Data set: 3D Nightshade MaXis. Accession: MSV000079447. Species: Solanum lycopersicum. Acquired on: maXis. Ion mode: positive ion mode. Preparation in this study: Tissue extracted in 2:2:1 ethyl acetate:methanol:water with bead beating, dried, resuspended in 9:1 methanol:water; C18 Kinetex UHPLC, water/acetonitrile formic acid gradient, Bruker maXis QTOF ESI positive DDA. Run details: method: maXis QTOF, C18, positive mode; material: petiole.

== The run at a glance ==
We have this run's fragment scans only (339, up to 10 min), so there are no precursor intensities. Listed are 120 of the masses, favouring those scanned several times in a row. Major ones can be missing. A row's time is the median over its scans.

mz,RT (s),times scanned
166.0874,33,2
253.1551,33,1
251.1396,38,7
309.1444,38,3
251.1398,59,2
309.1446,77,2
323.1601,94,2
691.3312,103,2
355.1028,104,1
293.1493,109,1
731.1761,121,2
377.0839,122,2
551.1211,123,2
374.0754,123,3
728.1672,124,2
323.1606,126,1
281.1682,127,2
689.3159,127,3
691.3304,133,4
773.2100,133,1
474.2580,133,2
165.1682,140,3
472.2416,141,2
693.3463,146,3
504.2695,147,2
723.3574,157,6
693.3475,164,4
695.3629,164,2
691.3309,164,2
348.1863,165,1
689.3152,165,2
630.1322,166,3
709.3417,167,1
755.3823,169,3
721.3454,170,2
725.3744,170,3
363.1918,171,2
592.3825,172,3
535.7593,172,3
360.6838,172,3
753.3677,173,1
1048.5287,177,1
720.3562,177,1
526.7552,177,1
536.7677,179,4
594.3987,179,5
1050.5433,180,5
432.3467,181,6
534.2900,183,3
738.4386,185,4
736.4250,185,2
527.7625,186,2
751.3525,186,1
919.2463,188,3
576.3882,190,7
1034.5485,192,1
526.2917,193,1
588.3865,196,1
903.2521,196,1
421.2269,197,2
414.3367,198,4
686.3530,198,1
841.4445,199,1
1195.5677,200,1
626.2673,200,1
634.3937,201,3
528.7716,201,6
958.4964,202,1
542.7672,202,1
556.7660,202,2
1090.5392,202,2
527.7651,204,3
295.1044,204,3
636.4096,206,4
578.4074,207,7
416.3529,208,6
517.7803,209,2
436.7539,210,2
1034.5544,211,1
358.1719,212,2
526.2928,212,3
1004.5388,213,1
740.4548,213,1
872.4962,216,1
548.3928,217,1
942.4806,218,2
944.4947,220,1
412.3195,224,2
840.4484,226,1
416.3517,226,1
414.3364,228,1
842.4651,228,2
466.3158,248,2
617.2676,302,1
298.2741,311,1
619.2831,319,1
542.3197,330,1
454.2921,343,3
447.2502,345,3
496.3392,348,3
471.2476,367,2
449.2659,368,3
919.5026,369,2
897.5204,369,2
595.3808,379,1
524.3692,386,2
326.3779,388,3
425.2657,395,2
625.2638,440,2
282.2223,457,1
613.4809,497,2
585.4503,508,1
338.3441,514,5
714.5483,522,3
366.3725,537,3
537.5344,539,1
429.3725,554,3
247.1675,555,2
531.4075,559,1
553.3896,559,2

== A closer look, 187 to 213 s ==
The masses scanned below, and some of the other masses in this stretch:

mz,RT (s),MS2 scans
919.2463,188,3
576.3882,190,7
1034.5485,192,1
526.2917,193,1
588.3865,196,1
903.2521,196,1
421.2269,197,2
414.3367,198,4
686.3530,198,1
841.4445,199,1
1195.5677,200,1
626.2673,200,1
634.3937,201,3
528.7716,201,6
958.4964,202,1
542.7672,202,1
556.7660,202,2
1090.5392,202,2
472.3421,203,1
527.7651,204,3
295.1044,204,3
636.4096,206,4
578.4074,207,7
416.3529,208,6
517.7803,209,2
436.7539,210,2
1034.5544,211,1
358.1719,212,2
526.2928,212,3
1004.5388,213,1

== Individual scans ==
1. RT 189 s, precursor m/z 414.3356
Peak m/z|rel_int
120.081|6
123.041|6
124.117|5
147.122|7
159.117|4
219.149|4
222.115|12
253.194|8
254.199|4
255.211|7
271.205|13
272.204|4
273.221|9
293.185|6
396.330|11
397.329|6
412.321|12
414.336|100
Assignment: Likely formula C27H43NO2 ([M+H]+, ion C27H44NO2+).

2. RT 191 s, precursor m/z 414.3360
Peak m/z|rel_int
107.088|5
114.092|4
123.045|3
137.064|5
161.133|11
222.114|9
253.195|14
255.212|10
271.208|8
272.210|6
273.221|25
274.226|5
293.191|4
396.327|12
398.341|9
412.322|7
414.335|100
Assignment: The ion is C27H44NO2+. Class: Steroids and steroid derivatives.
Annotated peaks:
114.092: C6H12NO+
123.045: C7H7O2+
161.133: C12H17+
253.195: C19H25+
255.212: C19H27+
271.208: C19H27O+
273.221: C19H29O+
396.327: C27H42NO+ (H2O lost)
414.335: C27H44NO2+ (precursor)

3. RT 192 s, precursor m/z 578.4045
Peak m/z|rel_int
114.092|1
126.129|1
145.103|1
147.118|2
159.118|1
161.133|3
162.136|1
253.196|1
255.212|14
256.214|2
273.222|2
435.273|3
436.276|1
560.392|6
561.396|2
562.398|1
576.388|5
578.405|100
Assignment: Likely CC1CCC2(NC1)OC1CC3C4CCC5CC(OC6OC(CO)C(O)C(O)C6O)CCC5(C)C4CCC3(C)C1C2C or a close isomer (C33H55NO7, [M+H]+). Class: Steroids and steroid derivatives.
Annotated peaks:
114.092: C6H12NO+
147.118: C11H15+
159.118: C12H15+
161.133: C12H17+
253.196: C19H25+
255.212: C19H27+
273.222: C19H29O+
435.273: C25H39O6+
560.392: C33H54NO6+ (H2O lost)
578.405: C33H56NO7+ (precursor)

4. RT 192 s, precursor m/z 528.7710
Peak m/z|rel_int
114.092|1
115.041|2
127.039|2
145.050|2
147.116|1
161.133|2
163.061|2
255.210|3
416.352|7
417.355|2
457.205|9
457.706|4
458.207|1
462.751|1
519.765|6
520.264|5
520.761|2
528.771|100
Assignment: Low-mass fragments fit 161.133 C12H17+, 147.116 C11H15+.

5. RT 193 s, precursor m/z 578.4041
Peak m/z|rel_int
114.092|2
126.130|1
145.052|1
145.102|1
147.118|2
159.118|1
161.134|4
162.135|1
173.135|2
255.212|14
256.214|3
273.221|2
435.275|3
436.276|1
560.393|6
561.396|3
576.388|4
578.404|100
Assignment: Likely CC1CCC2(NC1)OC1CC3C4CCC5CC(OC6OC(CO)C(O)C(O)C6O)CCC5(C)C4CCC3(C)C1C2C or a close isomer (C33H55NO7, [M+H]+). Class: Steroids and steroid derivatives.
Annotated peaks:
114.092: C6H12NO+
145.102: C11H13+
159.118: C12H15+
255.212: C19H27+
273.221: C19H29O+
435.275: C25H39O6+
560.393: C33H54NO6+ (H2O lost)
578.404: C33H56NO7+ (precursor)

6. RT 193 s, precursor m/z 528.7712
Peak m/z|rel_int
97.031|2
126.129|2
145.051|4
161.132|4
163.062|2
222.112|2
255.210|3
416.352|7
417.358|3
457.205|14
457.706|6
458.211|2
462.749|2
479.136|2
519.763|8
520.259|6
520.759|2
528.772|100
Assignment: Low-mass fragments fit 161.132 C12H17+, 126.129 C8H16N+.

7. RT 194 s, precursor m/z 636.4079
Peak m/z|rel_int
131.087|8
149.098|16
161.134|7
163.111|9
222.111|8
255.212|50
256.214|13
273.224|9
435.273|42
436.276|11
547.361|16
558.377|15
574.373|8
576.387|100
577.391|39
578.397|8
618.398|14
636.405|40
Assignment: Likely formula C35H57NO9 ([M+H]+, ion C35H58NO9+).
Chance of each structure for C35H57NO9 [M+H]+:
CC(=O)OC1CC(C)CNC12OC1CC3C4CCC5CC(OC6OC(CO)C(O)C(O)C6O)CCC5(C)C4CCC3(C)C1C2C (in silico), p=19%
none of these, p=81%
Annotated peaks:
163.111: C11H15O+
222.111: C12H16NO3+
255.212: C19H27+
435.273: C25H39O6+
547.361: C32H51O7+ (C3H7NO2 lost)
558.377: C33H52NO6+ (C2H6O3 lost)
574.373: C33H52NO7+ (C2H6O2 lost)
576.387: C33H54NO7+ (C2H4O2 lost)
618.398: C35H56NO8+ (H2O lost)
636.405: C35H58NO9+ (precursor)

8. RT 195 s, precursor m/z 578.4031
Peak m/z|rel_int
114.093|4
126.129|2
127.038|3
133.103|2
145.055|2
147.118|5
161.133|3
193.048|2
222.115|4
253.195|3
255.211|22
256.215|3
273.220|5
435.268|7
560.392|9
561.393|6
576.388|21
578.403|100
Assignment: Likely formula C33H55NO7 ([M+H]+, ion C33H56NO7+).

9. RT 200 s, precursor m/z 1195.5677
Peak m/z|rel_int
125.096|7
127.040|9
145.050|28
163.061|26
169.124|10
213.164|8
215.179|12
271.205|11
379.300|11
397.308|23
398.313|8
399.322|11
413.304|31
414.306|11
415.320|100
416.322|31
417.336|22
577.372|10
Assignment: Tentatively CC(CCC1(O)OC2CC3C4CC=C5CC(OC6OC(CO)C(OC7OC(CO)C(O)C(OC8OCC(O)C(O)C8O)C7OC7OC(CO)C(O)C(O)C7O)C(O)C6O)CCC5(C)C4CCC3(C)C2C1C)COC1OC(CO)C(O)C(O)C1O or a related isomer (C56H92O28, [M+H-H2O]+). Class: Steroids and steroid derivatives.
Annotated peaks:
125.096: C8H13O+
127.040: C6H7O3+
145.050: C6H9O4+
163.061: C6H11O5+
169.124: C10H17O2+
213.164: C16H21+
215.179: C16H23+
271.205: C19H27O+
379.300: C27H39O+
397.308: C27H41O2+
399.322: C27H43O2+
413.304: C27H41O3+
415.320: C27H43O3+
417.336: C27H45O3+

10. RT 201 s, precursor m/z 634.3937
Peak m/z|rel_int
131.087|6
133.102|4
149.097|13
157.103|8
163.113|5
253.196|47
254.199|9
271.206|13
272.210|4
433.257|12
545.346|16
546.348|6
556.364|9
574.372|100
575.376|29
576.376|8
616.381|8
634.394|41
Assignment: Likely formula C35H55NO9 ([M+H]+, ion C35H56NO9+). Class: Steroids and steroid derivatives.
Chance of each structure for C35H55NO9 [M+H]+:
CC(=O)OC1CC(C)CNC12OC1CC3C4CC=C5CC(OC6OC(CO)C(O)C(O)C6O)CCC5(C)C4CCC3(C)C1C2C (in silico), p=19%
none of these, p=81%
Annotated peaks:
131.087: C10H11+
149.097: C10H13O+
253.196: C19H25+
271.206: C19H27O+
433.257: C25H37O6+
545.346: C32H49O7+ (C3H7NO2 lost)
556.364: C33H50NO6+ (C2H6O3 lost)
574.372: C33H52NO7+ (C2H4O2 lost)
616.381: C35H54NO8+ (H2O lost)
634.394: C35H56NO9+ (precursor)

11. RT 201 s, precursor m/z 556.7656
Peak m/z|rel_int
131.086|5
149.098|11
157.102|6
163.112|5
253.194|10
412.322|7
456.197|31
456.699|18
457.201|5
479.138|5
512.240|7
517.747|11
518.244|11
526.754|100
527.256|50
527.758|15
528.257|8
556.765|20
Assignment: Losses from the precursor: CH2O to 526.754. Low-mass fragments fit 157.102 C12H13+.

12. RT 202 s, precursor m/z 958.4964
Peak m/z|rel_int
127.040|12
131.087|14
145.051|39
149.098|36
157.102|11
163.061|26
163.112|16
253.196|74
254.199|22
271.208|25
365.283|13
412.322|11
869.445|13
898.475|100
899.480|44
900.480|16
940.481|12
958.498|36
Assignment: Tentative composition C47H76NO19+.
Annotated peaks:
127.040: C6H7O3+
157.102: C12H13+
163.112: C11H15O+
253.196: C19H25+
271.208: C19H27O+
365.283: C26H37O+
412.322: C27H42NO2+
898.475: C45H72NO17+ (C2H4O2 lost)
958.498: C47H76NO19+ (precursor)

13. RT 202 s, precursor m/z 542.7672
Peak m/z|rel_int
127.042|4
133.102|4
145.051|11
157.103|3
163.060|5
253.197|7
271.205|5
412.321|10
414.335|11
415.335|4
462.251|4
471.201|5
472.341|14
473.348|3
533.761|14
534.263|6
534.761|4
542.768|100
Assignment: Low-mass fragments fit 133.102 C10H13+.

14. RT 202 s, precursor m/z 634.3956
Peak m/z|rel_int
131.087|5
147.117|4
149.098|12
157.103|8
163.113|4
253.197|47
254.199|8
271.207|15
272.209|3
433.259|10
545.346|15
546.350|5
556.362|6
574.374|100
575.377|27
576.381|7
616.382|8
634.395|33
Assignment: Likely formula C35H55NO9 ([M+H]+, ion C35H56NO9+). Class: Steroids and steroid derivatives.
Chance of each structure for C35H55NO9 [M+H]+:
CC(=O)OC1CC(C)CNC12OC1CC3C4CC=C5CC(OC6OC(CO)C(O)C(O)C6O)CCC5(C)C4CCC3(C)C1C2C (in silico), p=19%
none of these, p=81%
Annotated peaks:
253.197: C19H25+
271.207: C19H27O+
433.259: C25H37O6+
545.346: C32H49O7+ (C3H7NO2 lost)
556.362: C33H50NO6+ (C2H6O3 lost)
574.374: C33H52NO7+ (C2H4O2 lost)
616.382: C35H54NO8+ (H2O lost)
634.395: C35H56NO9+ (precursor)

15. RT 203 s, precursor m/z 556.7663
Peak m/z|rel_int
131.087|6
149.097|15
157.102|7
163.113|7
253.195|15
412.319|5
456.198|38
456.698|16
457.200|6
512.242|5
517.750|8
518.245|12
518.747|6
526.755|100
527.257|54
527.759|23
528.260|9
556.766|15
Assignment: Losses from the precursor: CH2O to 526.755. Low-mass fragments fit 163.113 C11H15O+, 157.102 C12H13+, 149.097 C10H13O+, 131.087 C10H11+.

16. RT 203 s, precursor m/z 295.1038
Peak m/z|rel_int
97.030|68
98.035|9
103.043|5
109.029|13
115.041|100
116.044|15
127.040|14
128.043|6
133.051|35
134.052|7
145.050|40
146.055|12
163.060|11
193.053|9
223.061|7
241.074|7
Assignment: Tentative composition C11H19O9+. May be an in-source fragment. Some main peaks are unassigned, so the spectrum may be mixed.

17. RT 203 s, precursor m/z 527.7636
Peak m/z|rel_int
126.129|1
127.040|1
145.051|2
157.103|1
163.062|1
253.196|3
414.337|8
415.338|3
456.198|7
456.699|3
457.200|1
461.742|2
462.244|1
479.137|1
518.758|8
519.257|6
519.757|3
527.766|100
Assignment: Not annotated.

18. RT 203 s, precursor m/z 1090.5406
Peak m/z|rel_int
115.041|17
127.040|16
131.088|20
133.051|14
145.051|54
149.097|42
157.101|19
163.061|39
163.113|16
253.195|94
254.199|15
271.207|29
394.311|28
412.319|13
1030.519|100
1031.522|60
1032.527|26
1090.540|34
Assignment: Likely formula C52H83NO23 ([M+H]+, ion C52H84NO23+). Class: Steroids and steroid derivatives.
Chance of each structure for C52H83NO23 [M+H]+:
CC(=O)OC1CC(C)CNC12OC1CC3C4CC=C5CC(OC6OC(CO)C(OC7OC(CO)C(O)C(OC8OCC(O)C(O)C8O)C7OC7OC(CO)C(O)C(O)C7O)C(O)C6O)CCC5(C)C4CCC3(C)C1C2C (in silico), p=21%
none of these, p=79%
Annotated peaks:
133.051: C5H9O4+
157.101: C12H13+
163.113: C11H15O+
253.195: C19H25+
271.207: C19H27O+
394.311: C27H40NO+
412.319: C27H42NO2+
1030.519: C50H80NO21+ (C2H4O2 lost)
1090.540: C52H84NO23+ (precursor)

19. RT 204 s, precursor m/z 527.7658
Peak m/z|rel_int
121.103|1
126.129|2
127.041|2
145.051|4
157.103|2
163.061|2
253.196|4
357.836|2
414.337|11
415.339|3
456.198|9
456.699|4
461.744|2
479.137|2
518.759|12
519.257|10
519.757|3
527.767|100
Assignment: Low-mass fragments fit 126.129 C8H16N+.

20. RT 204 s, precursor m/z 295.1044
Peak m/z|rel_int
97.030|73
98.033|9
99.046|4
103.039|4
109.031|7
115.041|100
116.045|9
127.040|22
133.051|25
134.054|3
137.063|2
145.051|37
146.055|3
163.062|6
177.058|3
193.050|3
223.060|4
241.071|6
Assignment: Tentative composition C11H19O9+. May be an in-source fragment. Some main peaks are unassigned, so the spectrum may be mixed.

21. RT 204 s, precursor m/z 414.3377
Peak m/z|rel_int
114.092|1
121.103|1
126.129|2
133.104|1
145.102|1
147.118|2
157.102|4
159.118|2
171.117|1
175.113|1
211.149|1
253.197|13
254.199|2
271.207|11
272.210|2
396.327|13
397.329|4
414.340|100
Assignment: [M+H]+ of Solasodine (C27H43NO2); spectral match. CC1CCC2(NC1)OC1CC3C4CC=C5CC(O)CCC5(C)C4CCC3(C)C1C2C.
Annotated peaks:
147.118: C11H15+
157.102: C12H13+
171.117: C13H15+
211.149: C16H19+
253.197: C19H25+
271.207: C19H27O+
396.327: C27H42NO+ (H2O lost)
414.340: C27H44NO2+ (precursor)

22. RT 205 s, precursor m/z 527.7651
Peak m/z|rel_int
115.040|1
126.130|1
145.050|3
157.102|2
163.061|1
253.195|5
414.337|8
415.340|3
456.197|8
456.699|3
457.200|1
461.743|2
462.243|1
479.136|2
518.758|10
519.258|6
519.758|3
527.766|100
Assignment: No confident match or formula.

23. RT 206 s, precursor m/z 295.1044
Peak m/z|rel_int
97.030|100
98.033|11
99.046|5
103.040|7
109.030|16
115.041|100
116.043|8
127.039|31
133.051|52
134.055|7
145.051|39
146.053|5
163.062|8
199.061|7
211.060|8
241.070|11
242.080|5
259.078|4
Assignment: Tentative composition C11H19O9+. May be an in-source fragment. Some main peaks are unassigned, so the spectrum may be mixed.

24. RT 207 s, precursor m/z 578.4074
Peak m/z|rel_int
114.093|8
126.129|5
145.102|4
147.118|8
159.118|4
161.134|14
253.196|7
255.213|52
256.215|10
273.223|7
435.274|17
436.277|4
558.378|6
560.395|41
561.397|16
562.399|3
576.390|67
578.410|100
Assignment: The ion is C33H56NO7+.

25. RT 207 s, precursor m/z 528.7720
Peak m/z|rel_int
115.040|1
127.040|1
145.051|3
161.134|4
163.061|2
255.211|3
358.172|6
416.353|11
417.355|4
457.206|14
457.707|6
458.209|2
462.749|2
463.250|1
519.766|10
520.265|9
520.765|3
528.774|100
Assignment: No annotation.

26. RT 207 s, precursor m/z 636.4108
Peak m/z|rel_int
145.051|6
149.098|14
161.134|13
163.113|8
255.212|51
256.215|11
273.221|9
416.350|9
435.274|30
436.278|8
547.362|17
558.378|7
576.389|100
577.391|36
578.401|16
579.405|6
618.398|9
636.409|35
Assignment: Likely formula C35H57NO9 ([M+H]+, ion C35H58NO9+).
Chance of each structure for C35H57NO9 [M+H]+:
CC(=O)OC1CC(C)CNC12OC1CC3C4CCC5CC(OC6OC(CO)C(O)C(O)C6O)CCC5(C)C4CCC3(C)C1C2C (in silico), p=19%
none of these, p=81%
Annotated peaks:
145.051: C6H9O4+
161.134: C12H17+
163.113: C11H15O+
255.212: C19H27+
273.221: C19H29O+
416.350: C27H46NO2+
435.274: C25H39O6+
547.362: C32H51O7+ (C3H7NO2 lost)
558.378: C33H52NO6+ (C2H6O3 lost)
576.389: C33H54NO7+ (C2H4O2 lost)
578.401: C33H56NO7+ (C2H2O2 lost)
618.398: C35H56NO8+ (H2O lost)
636.409: C35H58NO9+ (precursor)

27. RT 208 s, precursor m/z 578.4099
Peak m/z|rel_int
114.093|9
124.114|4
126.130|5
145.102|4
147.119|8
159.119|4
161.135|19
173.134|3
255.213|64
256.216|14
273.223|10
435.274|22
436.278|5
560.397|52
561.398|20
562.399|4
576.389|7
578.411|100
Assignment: Losses from the precursor: H2O to 560.397. Low-mass fragments fit 145.102 C11H13+.

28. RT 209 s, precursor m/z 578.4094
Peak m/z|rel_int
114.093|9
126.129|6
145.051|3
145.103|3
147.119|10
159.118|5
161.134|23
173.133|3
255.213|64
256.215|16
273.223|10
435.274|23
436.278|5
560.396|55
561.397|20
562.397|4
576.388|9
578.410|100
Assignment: Tentative composition C33H56NO7+. This scan alone may not settle the call.

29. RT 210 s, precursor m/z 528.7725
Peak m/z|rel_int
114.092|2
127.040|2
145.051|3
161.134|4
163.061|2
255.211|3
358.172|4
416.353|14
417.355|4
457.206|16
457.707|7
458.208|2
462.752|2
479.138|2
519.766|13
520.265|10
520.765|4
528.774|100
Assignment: Low-mass fragments fit 161.134 C12H17+, 114.092 C6H12NO+.

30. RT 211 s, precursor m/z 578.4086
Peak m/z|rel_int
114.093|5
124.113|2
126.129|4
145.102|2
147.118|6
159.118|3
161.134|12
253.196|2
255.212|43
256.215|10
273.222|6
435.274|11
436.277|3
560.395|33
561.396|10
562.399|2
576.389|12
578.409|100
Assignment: Likely CC1CCC2(NC1)OC1CC3C4CCC5CC(OC6OC(CO)C(O)C(O)C6O)CCC5(C)C4CCC3(C)C1C2C or a close isomer (C33H55NO7, [M+H]+). Class: Steroids and steroid derivatives.
Annotated peaks:
124.113: C8H14N+
145.102: C11H13+
147.118: C11H15+
159.118: C12H15+
253.196: C19H25+
255.212: C19H27+
273.222: C19H29O+
435.274: C25H39O6+
560.395: C33H54NO6+ (H2O lost)
578.409: C33H56NO7+ (precursor)

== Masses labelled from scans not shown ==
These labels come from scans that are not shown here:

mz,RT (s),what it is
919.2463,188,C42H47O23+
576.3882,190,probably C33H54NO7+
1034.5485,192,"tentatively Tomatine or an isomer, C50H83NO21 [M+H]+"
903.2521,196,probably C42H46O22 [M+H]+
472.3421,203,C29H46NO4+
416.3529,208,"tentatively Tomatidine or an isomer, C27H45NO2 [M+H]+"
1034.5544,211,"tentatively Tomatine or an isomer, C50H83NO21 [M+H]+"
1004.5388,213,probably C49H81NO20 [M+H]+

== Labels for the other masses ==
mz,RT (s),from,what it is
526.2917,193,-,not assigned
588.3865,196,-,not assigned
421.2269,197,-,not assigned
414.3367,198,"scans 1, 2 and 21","putatively Solasodine, C27H43NO2 [M+H]+"
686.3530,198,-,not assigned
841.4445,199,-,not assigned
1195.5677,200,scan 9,"tentatively CC(CCC1(O)OC2CC3C4CC=C5CC(OC6OC(CO)C(OC7OC(CO)C(O)C(OC8OCC(O)C(O)C8O)C7OC7OC(CO)C(O)C(O)C7O)C(O)C6O)CCC5(C)C4CCC3(C)C2C1C)COC1OC(CO)C(O)C(O)C1O or an isomer, C56H92O28 [M+H-H2O]+"
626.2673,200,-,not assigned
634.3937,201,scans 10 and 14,probably C35H55NO9 [M+H]+
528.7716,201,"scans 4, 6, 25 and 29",not assigned
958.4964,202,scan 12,tentatively C47H76NO19+
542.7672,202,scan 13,not assigned
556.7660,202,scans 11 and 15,not assigned
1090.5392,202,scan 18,probably C52H83NO23 [M+H]+
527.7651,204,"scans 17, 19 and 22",not assigned
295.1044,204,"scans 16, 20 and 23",tentatively C11H19O9+ (the spectrum may be mixed)
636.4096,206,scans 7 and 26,probably C35H57NO9 [M+H]+
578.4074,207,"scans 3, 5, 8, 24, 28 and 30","likely CC1CCC2(NC1)OC1CC3C4CCC5CC(OC6OC(CO)C(O)C(O)C6O)CCC5(C)C4CCC3(C)C1C2C or an isomer, C33H55NO7 [M+H]+"
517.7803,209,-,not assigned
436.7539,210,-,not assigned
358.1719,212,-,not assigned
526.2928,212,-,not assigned